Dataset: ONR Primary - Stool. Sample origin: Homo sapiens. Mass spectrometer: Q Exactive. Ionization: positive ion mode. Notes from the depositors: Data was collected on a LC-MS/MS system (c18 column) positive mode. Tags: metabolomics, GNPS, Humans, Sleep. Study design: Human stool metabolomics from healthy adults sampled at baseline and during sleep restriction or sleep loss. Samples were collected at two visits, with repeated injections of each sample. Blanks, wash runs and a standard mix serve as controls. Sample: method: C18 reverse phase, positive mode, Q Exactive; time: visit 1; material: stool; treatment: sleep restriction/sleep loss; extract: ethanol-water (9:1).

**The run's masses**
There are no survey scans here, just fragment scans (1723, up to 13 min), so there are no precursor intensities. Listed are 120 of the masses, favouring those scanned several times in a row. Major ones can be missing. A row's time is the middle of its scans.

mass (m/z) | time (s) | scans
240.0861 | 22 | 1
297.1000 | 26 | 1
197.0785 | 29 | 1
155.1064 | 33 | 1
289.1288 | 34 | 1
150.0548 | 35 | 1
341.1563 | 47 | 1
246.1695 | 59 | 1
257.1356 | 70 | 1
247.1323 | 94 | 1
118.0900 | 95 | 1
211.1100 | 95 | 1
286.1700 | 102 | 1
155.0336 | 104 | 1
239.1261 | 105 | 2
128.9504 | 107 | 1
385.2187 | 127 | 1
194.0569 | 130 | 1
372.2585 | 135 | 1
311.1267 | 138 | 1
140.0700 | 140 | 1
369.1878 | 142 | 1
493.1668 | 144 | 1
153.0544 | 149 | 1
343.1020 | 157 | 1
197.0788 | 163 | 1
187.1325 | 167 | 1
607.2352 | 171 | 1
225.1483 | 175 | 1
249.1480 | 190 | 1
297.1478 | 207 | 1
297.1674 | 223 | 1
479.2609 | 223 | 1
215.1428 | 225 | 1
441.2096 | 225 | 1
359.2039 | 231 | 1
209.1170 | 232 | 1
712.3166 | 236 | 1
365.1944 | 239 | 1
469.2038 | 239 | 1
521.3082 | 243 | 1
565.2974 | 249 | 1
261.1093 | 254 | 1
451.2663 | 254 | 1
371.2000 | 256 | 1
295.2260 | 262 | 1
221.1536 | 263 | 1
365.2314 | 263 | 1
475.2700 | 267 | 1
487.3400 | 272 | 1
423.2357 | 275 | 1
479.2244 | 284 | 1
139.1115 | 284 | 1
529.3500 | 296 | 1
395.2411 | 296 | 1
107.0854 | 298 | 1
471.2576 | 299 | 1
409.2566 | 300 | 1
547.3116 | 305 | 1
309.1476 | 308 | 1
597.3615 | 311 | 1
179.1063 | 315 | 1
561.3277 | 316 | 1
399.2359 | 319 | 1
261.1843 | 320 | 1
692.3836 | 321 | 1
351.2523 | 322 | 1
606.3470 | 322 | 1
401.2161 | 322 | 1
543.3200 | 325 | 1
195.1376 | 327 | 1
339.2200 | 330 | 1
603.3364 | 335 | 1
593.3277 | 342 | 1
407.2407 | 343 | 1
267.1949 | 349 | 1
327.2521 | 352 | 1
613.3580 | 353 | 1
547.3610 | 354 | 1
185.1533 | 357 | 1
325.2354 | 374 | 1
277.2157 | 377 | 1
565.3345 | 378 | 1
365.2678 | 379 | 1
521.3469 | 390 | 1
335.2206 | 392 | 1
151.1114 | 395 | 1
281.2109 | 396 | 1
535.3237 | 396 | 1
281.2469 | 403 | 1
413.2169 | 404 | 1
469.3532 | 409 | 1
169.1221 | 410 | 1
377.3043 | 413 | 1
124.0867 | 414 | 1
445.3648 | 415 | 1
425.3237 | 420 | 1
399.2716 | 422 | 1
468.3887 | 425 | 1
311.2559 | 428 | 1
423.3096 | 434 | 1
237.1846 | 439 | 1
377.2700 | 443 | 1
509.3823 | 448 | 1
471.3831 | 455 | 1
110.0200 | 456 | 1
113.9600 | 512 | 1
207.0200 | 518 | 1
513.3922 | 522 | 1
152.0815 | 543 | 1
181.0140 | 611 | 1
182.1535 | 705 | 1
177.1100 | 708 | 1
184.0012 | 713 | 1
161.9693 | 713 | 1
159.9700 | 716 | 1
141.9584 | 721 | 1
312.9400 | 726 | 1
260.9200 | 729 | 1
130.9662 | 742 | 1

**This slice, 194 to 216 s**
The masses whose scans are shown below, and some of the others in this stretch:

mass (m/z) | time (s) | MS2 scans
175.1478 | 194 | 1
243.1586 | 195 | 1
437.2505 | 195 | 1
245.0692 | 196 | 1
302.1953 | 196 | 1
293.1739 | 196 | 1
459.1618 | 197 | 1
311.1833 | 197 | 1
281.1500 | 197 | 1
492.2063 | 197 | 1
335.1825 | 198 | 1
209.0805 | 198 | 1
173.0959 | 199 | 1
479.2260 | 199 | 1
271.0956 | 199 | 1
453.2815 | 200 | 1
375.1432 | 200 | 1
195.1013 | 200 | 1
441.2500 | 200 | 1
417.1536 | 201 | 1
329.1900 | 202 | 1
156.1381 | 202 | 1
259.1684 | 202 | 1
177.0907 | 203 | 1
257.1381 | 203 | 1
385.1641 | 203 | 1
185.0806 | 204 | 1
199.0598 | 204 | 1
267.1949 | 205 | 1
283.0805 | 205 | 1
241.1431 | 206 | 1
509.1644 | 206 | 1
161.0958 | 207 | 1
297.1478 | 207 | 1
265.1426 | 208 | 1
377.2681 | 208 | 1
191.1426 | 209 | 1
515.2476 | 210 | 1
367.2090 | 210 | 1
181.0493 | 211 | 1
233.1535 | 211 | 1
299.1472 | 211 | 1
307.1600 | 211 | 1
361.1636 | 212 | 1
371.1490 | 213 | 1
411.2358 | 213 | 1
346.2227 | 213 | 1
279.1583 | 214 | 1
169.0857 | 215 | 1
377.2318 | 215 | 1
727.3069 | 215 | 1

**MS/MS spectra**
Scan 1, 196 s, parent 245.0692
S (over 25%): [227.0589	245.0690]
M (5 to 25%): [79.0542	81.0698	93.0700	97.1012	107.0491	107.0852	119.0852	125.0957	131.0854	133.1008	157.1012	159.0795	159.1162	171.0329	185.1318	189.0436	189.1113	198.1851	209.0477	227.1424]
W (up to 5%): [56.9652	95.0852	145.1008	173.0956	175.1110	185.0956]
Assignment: Reads as metal adduct ion. A better scan would help confirm this.

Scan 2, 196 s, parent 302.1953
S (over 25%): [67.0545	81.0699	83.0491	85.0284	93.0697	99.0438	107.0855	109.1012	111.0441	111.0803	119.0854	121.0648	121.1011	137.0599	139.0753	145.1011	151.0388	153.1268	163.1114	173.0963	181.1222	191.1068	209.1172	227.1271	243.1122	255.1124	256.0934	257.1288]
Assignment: Tentative composition C15H28NO5+. A better scan would help confirm this.
Annotated peaks:
67.0545 C5H7+
81.0699 C6H9+
83.0491 C5H7O+
85.0284 C4H5O2+
93.0697 C7H9+
99.0438 C5H7O2+
107.0855 C8H11+ (loss of C7H17NO5)
109.1012 C8H13+ (loss of C7H15NO5)
111.0441 C6H7O2+ (loss of C9H21NO3)
111.0803 C7H11O+ (loss of C8H17NO4)
119.0854 C9H11+
121.0648 C8H9O+
137.0599 C8H9O2+
139.0753 C8H11O2+ (loss of C7H17NO3)
145.1011 C11H13+
151.0388 C8H7O3+
153.1268 C10H17O+ (loss of C5H11NO4)
163.1114 C11H15O+
173.0963 C12H13O+
181.1222 C11H17O2+ (loss of C4H11NO3)
191.1068 C12H15O2+
209.1172 C12H17O3+
227.1271 C12H19O4+ (loss of C3H9NO)

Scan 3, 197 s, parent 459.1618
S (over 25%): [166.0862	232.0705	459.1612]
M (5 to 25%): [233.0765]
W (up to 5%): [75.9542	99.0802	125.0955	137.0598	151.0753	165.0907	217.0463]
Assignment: [M+Na]+ of C22H28O9; best candidate, uncertain: COc1cc(C(O)C(CO)Oc2c(OC)cc(C=CCO)cc2OC)cc(OC)c1O.
Candidates for C22H28O9 [M+Na]+, with the chance of each:
COc1cc(C(O)C(CO)Oc2c(OC)cc(C=CCO)cc2OC)cc(OC)c1O (0.53)
other (0.47)
Annotated peaks:
137.0598 C8H9O2+
217.0463 C10H10NaO4+
232.0705 C11H13NaO4+•
459.1612 precursor

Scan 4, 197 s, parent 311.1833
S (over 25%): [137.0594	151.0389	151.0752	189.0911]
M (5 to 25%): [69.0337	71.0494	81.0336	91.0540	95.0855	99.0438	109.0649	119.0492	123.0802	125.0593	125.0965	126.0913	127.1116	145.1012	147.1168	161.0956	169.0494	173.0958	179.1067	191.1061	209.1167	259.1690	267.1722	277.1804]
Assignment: Tentative composition C17H27O5+. This ion alone may not settle the call.
Annotated peaks:
69.0337 C4H5O+
71.0494 C4H7O+
81.0336 C5H5O+
91.0540 C7H7+
95.0855 C7H11+
99.0438 C5H7O2+
109.0649 C7H9O+
119.0492 C8H7O+ (loss of C9H20O4)
125.0593 C7H9O2+ (loss of C10H18O3)
127.1116 C8H15O+ (loss of C9H12O4)
137.0594 C8H9O2+ (loss of C9H18O3)
145.1012 C11H13+ (loss of C6H14O5)
147.1168 C11H15+ (loss of C6H12O5)
151.0389 C8H7O3+ (loss of C9H20O2)
151.0752 C9H11O2+ (loss of C8H16O3)
161.0956 C11H13O+ (loss of C6H14O4)
169.0494 C8H9O4+ (loss of C9H18O)
179.1067 C11H15O2+ (loss of C6H12O3)
191.1061 C12H15O2+ (loss of C5H12O3)
209.1167 C12H17O3+ (loss of C5H10O2)

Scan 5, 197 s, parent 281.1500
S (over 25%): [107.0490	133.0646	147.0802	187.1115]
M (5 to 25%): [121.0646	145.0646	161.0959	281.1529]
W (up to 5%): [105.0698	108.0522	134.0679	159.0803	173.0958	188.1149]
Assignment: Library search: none. Candidate ion formulas, none certain: C14H21N2O4+ 0.30. By mass alone: 121.0646 C8H9O+, 107.0490 C7H7O+.

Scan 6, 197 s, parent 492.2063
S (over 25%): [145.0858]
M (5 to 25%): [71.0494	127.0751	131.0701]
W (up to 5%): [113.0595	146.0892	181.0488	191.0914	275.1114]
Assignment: Likely formula C21H30O12 ([M+NH4]+, ion C21H34NO12+).
Annotated peaks:
71.0494 C4H7O+
113.0595 C6H9O2+
127.0751 C7H11O2+
131.0701 C6H11O3+
145.0858 C7H13O3+

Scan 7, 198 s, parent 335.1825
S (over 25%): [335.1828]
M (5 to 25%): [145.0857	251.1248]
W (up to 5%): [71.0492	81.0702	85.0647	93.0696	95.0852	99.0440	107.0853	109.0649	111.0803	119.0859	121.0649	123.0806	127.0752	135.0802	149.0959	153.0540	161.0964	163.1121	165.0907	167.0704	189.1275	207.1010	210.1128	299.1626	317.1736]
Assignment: Likely formula C17H28O5 ([M+Na]+, ion C17H28NaO5+).
Annotated peaks:
71.0492 C4H7O+
81.0702 C6H9+
85.0647 C5H9O+
93.0696 C7H9+
95.0852 C7H11+
99.0440 C5H7O2+
107.0853 C8H11+
109.0649 C7H9O+
111.0803 C7H11O+
119.0859 C9H11+
121.0649 C8H9O+
127.0752 C7H11O2+
145.0857 C7H13O3+ (loss of C10H15NaO2)
149.0959 C10H13O+ (loss of C7H15NaO4)
153.0540 C8H9O3+ (loss of C9H19NaO2)
161.0964 C11H13O+
163.1121 C11H15O+ (loss of C6H13NaO4)
165.0907 C10H13O2+ (loss of C7H15NaO3)
167.0704 C9H11O3+ (loss of C8H17NaO2)
189.1275 C13H17O+
207.1010 C12H15O3+
251.1248 C12H20NaO4+ (loss of C5H8O)
335.1828 precursor

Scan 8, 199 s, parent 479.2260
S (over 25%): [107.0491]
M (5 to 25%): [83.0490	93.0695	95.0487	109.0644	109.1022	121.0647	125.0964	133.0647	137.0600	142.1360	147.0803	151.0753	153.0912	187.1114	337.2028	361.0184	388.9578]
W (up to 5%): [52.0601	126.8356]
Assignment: Tentatively OCC1OC(OC(CCc2ccc(O)cc2)CC(O)CCc2ccc(O)cc2)C(O)C(O)C1O or a related isomer (C25H34O9, [M+H]+).
Annotated peaks:
83.0490 C5H7O+
93.0695 C7H9+
95.0487 C6H7O+
107.0491 C7H7O+
109.0644 C7H9O+
121.0647 C8H9O+
133.0647 C9H9O+
137.0600 C8H9O2+
147.0803 C10H11O+
151.0753 C9H11O2+
153.0912 C9H13O2+
187.1114 C13H15O+

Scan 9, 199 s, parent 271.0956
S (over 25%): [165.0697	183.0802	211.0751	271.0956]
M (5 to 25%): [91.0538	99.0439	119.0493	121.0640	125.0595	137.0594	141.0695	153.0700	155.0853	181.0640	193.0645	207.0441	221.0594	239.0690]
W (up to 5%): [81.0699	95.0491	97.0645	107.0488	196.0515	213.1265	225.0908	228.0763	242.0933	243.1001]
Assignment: Tentatively COc1cc(C=Cc2ccc(O)c(C=O)c2)ccc1O or a related isomer (C16H14O4, [M+H]+). Likely class: Stilbenes.
Candidates for C16H14O4 [M+H]+, with the chance of each:
COc1cc(C=Cc2ccc(O)c(C=O)c2)ccc1O (0.12)
COc1cc(C=Cc2ccc(O)cc2)cc(C=O)c1O (in silico) (0.05)
other (0.83)
Annotated peaks:
81.0699 C6H9+ (loss of C10H6O4)
91.0538 C7H7+ (loss of C9H8O4)
95.0491 C6H7O+ (loss of C10H8O3)
97.0645 C6H9O+ (loss of C10H6O3)
99.0439 C5H7O2+ (loss of C11H8O2)
107.0488 C7H7O+ (loss of C9H8O3)
119.0493 C8H7O+ (loss of C8H8O3)
121.0640 C8H9O+ (loss of C8H6O3)
125.0595 C7H9O2+ (loss of C9H6O2)
137.0594 C8H9O2+ (loss of C8H6O2)
141.0695 C11H9+ (loss of C5H6O4)
153.0700 C12H9+ (loss of C4H6O4)
155.0853 C12H11+ (loss of C4H4O4)
165.0697 C13H9+ (loss of C3H6O4)
181.0640 C13H9O+ (loss of C3H6O3)
183.0802 C13H11O+ (loss of C3H4O3)
193.0645 C14H9O+ (loss of C2H6O3)
211.0751 C14H11O2+ (loss of C2H4O2)
221.0594 C15H9O2+
225.0908 C15H13O2+ (loss of CH2O2)
271.0956 precursor

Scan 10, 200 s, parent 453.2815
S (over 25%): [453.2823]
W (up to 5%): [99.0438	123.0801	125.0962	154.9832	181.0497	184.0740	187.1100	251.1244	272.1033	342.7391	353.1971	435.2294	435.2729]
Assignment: Tentative composition C23H42NaO7+.
Annotated peaks:
99.0438 C5H7O2+
181.0497 C9H9O4+
187.1100 C11H16NaO+
251.1244 C12H20NaO4+
435.2729 C23H40NaO6+ (loss of H2O)
453.2823 precursor

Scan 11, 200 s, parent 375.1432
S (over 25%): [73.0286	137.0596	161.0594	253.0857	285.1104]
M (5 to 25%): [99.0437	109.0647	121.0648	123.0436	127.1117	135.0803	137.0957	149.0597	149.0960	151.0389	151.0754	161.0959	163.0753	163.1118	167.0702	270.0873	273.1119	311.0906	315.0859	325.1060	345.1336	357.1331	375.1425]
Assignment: Composition C20H23O7+; not identified further.
Annotated peaks:
73.0286 C3H5O2+
99.0437 C5H7O2+
109.0647 C7H9O+
121.0648 C8H9O+
123.0436 C7H7O2+
127.1117 C8H15O+
137.0596 C8H9O2+
137.0957 C9H13O+
149.0597 C9H9O2+
149.0960 C10H13O+
151.0389 C8H7O3+
151.0754 C9H11O2+
161.0594 C10H9O2+
161.0959 C11H13O+
163.0753 C10H11O2+
163.1118 C11H15O+
167.0702 C9H11O3+
253.0857 C16H13O3+ (loss of C4H10O4)
273.1119 C16H17O4+ (loss of C4H6O3)
311.0906 C18H15O5+
315.0859 C17H15O6+ (loss of C3H8O)
325.1060 C19H17O5+
345.1336 C19H21O6+ (loss of CH2O)
357.1331 C20H21O6+ (loss of H2O)
375.1425 precursor

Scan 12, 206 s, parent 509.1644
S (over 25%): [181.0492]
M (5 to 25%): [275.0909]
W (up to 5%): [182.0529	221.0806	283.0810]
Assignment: Composition C24H29O12+; not identified further.
Annotated peaks:
181.0492 C9H9O4+
275.0909 C15H15O5+
283.0810 C13H15O7+

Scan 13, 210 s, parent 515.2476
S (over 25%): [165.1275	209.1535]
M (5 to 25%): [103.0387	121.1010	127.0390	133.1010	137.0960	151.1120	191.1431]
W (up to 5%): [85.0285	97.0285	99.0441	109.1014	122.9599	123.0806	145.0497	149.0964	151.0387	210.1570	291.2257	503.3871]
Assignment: Composition C25H39O11+; not identified further. Likely class: Saccharolipids.
Annotated peaks:
85.0285 C4H5O2+
103.0387 C4H7O3+
127.0390 C6H7O3+
133.1010 C10H13+
137.0960 C9H13O+
151.1120 C10H15O+
165.1275 C11H17O+
191.1431 C13H19O+
209.1535 C13H21O2+

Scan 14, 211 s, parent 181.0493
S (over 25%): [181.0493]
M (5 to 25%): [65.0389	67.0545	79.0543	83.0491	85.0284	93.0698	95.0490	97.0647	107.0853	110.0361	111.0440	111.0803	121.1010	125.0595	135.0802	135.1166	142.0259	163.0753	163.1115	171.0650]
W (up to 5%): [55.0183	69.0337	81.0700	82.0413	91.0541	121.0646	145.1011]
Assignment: Composition C9H9O4+; not identified further.
Annotated peaks:
55.0183 C3H3O+ (loss of C6H6O3)
65.0389 C5H5+ (loss of C4H4O4)
67.0545 C5H7+ (loss of C4H2O4)
69.0337 C4H5O+ (loss of C5H4O3)
79.0543 C6H7+ (loss of C3H2O4)
81.0700 C6H9+ (loss of C3O4)
83.0491 C5H7O+ (loss of C4H2O3)
85.0284 C4H5O2+ (loss of C5H4O2)
91.0541 C7H7+ (loss of C2H2O4)
93.0698 C7H9+ (loss of C2O4)
95.0490 C6H7O+ (loss of C3H2O3)
97.0647 C6H9O+ (loss of C3O3)
110.0361 C6H6O2+•
111.0440 C6H7O2+ (loss of C3H2O2)
125.0595 C7H9O2+ (loss of C2O2)
142.0259 C6H6O4+•
181.0493 precursor

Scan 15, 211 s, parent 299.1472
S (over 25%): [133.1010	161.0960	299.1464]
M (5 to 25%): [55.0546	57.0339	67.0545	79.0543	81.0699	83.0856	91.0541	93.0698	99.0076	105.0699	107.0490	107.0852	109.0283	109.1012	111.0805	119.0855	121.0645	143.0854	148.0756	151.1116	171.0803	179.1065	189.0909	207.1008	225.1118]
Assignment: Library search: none. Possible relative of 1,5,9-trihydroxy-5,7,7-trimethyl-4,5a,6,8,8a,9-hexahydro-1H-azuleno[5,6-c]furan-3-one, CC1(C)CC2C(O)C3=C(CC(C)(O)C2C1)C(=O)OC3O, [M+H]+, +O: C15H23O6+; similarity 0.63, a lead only. Formula: undetermined. Neutral losses: C6H12O6 to 119.0855. By mass alone: 151.1116 C10H15O+, 143.0854 C11H11+, 133.1010 C10H13+, 121.0645 C8H9O+, 119.0855 C9H11+, 111.0805 C7H11O+, 109.1012 C8H13+, 109.0283 C6H5O2+, 107.0852 C8H11+, 107.0490 C7H7O+, 105.0699 C8H9+, 99.0076 C4H3O3+, 93.0698 C7H9+, 91.0541 C7H7+, 83.0856 C6H11+, 81.0699 C6H9+, 79.0543 C6H7+, 67.0545 C5H7+, 57.0339 C3H5O+, 55.0546 C4H7+.

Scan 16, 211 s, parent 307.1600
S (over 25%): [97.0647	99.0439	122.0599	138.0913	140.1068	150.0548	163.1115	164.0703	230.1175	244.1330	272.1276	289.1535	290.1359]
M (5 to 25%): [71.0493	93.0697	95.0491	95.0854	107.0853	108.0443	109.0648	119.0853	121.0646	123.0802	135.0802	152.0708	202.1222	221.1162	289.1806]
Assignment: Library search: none. Formula: undetermined. By mass alone: 140.1068 C8H14NO+, 138.0913 C8H12NO+, 122.0599 C7H8NO+, 108.0443 C6H6NO+, 107.0853 C8H11+, 99.0439 C5H7O2+, 97.0647 C6H9O+, 95.0854 C7H11+, 95.0491 C6H7O+, 93.0697 C7H9+, 71.0493 C4H7O+.

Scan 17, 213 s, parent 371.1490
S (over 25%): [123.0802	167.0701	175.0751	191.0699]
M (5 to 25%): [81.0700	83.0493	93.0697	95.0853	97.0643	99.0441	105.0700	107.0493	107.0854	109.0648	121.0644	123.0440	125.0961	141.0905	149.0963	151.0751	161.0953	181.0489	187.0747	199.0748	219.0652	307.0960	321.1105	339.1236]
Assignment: Tentative composition C21H23O6+.
Annotated peaks:
81.0700 C6H9+
83.0493 C5H7O+
93.0697 C7H9+
95.0853 C7H11+
97.0643 C6H9O+
99.0441 C5H7O2+
105.0700 C8H9+
107.0493 C7H7O+
107.0854 C8H11+
109.0648 C7H9O+
121.0644 C8H9O+
123.0440 C7H7O2+
141.0905 C8H13O2+
149.0963 C10H13O+
151.0751 C9H11O2+
161.0953 C11H13O+
167.0701 C9H11O3+
175.0751 C11H11O2+ (loss of C10H12O4)
181.0489 C9H9O4+ (loss of C12H14O2)
187.0747 C12H11O2+ (loss of C9H12O4)
191.0699 C11H11O3+ (loss of C10H12O3)
199.0748 C13H11O2+ (loss of C8H12O4)
219.0652 C12H11O4+ (loss of C9H12O2)
307.0960 C19H15O4+
339.1236 C20H19O5+ (loss of CH4O)

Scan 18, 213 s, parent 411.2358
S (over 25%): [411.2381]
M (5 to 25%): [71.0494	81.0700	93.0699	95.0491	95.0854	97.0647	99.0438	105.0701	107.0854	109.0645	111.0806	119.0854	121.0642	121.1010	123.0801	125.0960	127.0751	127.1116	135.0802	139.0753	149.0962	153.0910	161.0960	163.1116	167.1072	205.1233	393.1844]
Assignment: Tentative composition C22H35O7+. This ion alone may not settle the call.
Annotated peaks:
71.0494 C4H7O+
81.0700 C6H9+
93.0699 C7H9+
95.0491 C6H7O+
95.0854 C7H11+
97.0647 C6H9O+
99.0438 C5H7O2+
105.0701 C8H9+
107.0854 C8H11+
109.0645 C7H9O+
111.0806 C7H11O+
119.0854 C9H11+
121.0642 C8H9O+
127.0751 C7H11O2+
127.1116 C8H15O+
139.0753 C8H11O2+
149.0962 C10H13O+
153.0910 C9H13O2+
161.0960 C11H13O+
163.1116 C11H15O+
167.1072 C10H15O2+
411.2381 precursor

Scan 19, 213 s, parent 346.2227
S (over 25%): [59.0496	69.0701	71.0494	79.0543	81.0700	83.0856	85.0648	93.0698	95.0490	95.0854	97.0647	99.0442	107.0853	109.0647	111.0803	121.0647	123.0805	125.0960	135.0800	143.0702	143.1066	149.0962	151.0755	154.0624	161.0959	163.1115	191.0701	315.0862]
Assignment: Tentative composition C17H32NO6+. A better scan would help confirm this.
Annotated peaks:
59.0496 C3H7O+
69.0701 C5H9+
71.0494 C4H7O+
79.0543 C6H7+
81.0700 C6H9+
83.0856 C6H11+
85.0648 C5H9O+
93.0698 C7H9+
95.0490 C6H7O+
95.0854 C7H11+
97.0647 C6H9O+
99.0442 C5H7O2+
107.0853 C8H11+
109.0647 C7H9O+
111.0803 C7H11O+
121.0647 C8H9O+
143.0702 C7H11O3+
143.1066 C8H15O2+
149.0962 C10H13O+
151.0755 C9H11O2+
154.0624 C8H10O3+•
161.0959 C11H13O+
163.1115 C11H15O+

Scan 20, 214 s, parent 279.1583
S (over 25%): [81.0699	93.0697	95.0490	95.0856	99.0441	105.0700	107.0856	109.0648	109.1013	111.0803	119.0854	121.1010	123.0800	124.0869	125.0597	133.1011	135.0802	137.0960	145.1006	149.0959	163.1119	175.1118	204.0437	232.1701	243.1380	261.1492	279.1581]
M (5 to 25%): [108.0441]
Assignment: Likely formula C16H22O4 ([M+H]+, ion C16H23O4+).
Annotated peaks:
81.0699 C6H9+ (loss of C10H14O4)
93.0697 C7H9+ (loss of C9H14O4)
95.0490 C6H7O+ (loss of C10H16O3)
95.0856 C7H11+ (loss of C9H12O4)
99.0441 C5H7O2+ (loss of C11H16O2)
105.0700 C8H9+ (loss of C8H14O4)
107.0856 C8H11+ (loss of C8H12O4)
109.0648 C7H9O+ (loss of C9H14O3)
109.1013 C8H13+ (loss of C8H10O4)
111.0803 C7H11O+ (loss of C9H12O3)
119.0854 C9H11+ (loss of C7H12O4)
125.0597 C7H9O2+ (loss of C9H14O2)
133.1011 C10H13+ (loss of C6H10O4)
137.0960 C9H13O+ (loss of C7H10O3)
145.1006 C11H13+ (loss of C5H10O4)
149.0959 C10H13O+ (loss of C6H10O3)
163.1119 C11H15O+ (loss of C5H8O3)
175.1118 C12H15O+ (loss of C4H8O3)
243.1380 C16H19O2+ (loss of 2 H2O)
261.1492 C16H21O3+ (loss of H2O)
279.1581 precursor

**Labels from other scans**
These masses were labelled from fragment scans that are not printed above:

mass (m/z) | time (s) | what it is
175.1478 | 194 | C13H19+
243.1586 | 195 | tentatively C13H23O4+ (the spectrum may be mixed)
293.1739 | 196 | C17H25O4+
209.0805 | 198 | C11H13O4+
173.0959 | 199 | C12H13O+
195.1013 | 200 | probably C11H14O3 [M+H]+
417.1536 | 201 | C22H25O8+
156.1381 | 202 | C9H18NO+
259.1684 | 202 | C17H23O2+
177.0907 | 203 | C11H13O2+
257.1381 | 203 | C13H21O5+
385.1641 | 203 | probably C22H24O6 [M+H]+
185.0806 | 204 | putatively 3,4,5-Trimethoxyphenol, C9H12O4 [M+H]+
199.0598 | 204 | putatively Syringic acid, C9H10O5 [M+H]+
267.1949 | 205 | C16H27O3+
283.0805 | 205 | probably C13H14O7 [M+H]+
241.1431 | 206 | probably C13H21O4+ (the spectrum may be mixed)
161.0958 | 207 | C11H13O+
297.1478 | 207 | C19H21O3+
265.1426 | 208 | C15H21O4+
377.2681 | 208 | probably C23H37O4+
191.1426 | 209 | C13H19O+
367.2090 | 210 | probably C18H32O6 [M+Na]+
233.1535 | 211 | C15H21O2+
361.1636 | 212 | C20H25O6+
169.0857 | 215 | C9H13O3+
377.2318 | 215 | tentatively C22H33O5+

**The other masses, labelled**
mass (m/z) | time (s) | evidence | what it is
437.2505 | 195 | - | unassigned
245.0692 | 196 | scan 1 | probably a metal adduct ion
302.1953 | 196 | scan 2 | tentatively C15H28NO5+
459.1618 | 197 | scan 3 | tentatively COc1cc(C(O)C(CO)Oc2c(OC)cc(C=CCO)cc2OC)cc(OC)c1O, C22H28O9 [M+Na]+
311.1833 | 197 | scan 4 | tentatively C17H27O5+
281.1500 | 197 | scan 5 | unassigned
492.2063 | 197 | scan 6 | probably C21H30O12 [M+NH4]+
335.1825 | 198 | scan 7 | probably C17H28O5 [M+Na]+
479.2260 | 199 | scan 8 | tentatively OCC1OC(OC(CCc2ccc(O)cc2)CC(O)CCc2ccc(O)cc2)C(O)C(O)C1O or an isomer, C25H34O9 [M+H]+
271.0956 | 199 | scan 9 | tentatively COc1cc(C=Cc2ccc(O)c(C=O)c2)ccc1O or an isomer, C16H14O4 [M+H]+
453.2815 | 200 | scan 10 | tentatively C23H42NaO7+
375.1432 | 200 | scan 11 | C20H23O7+
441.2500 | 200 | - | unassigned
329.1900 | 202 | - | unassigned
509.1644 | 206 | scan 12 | C24H29O12+
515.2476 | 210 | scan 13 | C25H39O11+
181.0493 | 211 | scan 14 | C9H9O4+
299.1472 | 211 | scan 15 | unassigned
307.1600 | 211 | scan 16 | unassigned
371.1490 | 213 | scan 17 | tentatively C21H23O6+
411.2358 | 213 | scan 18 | tentatively C22H35O7+
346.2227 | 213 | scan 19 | tentatively C17H32NO6+
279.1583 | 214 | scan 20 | probably C16H22O4 [M+H]+
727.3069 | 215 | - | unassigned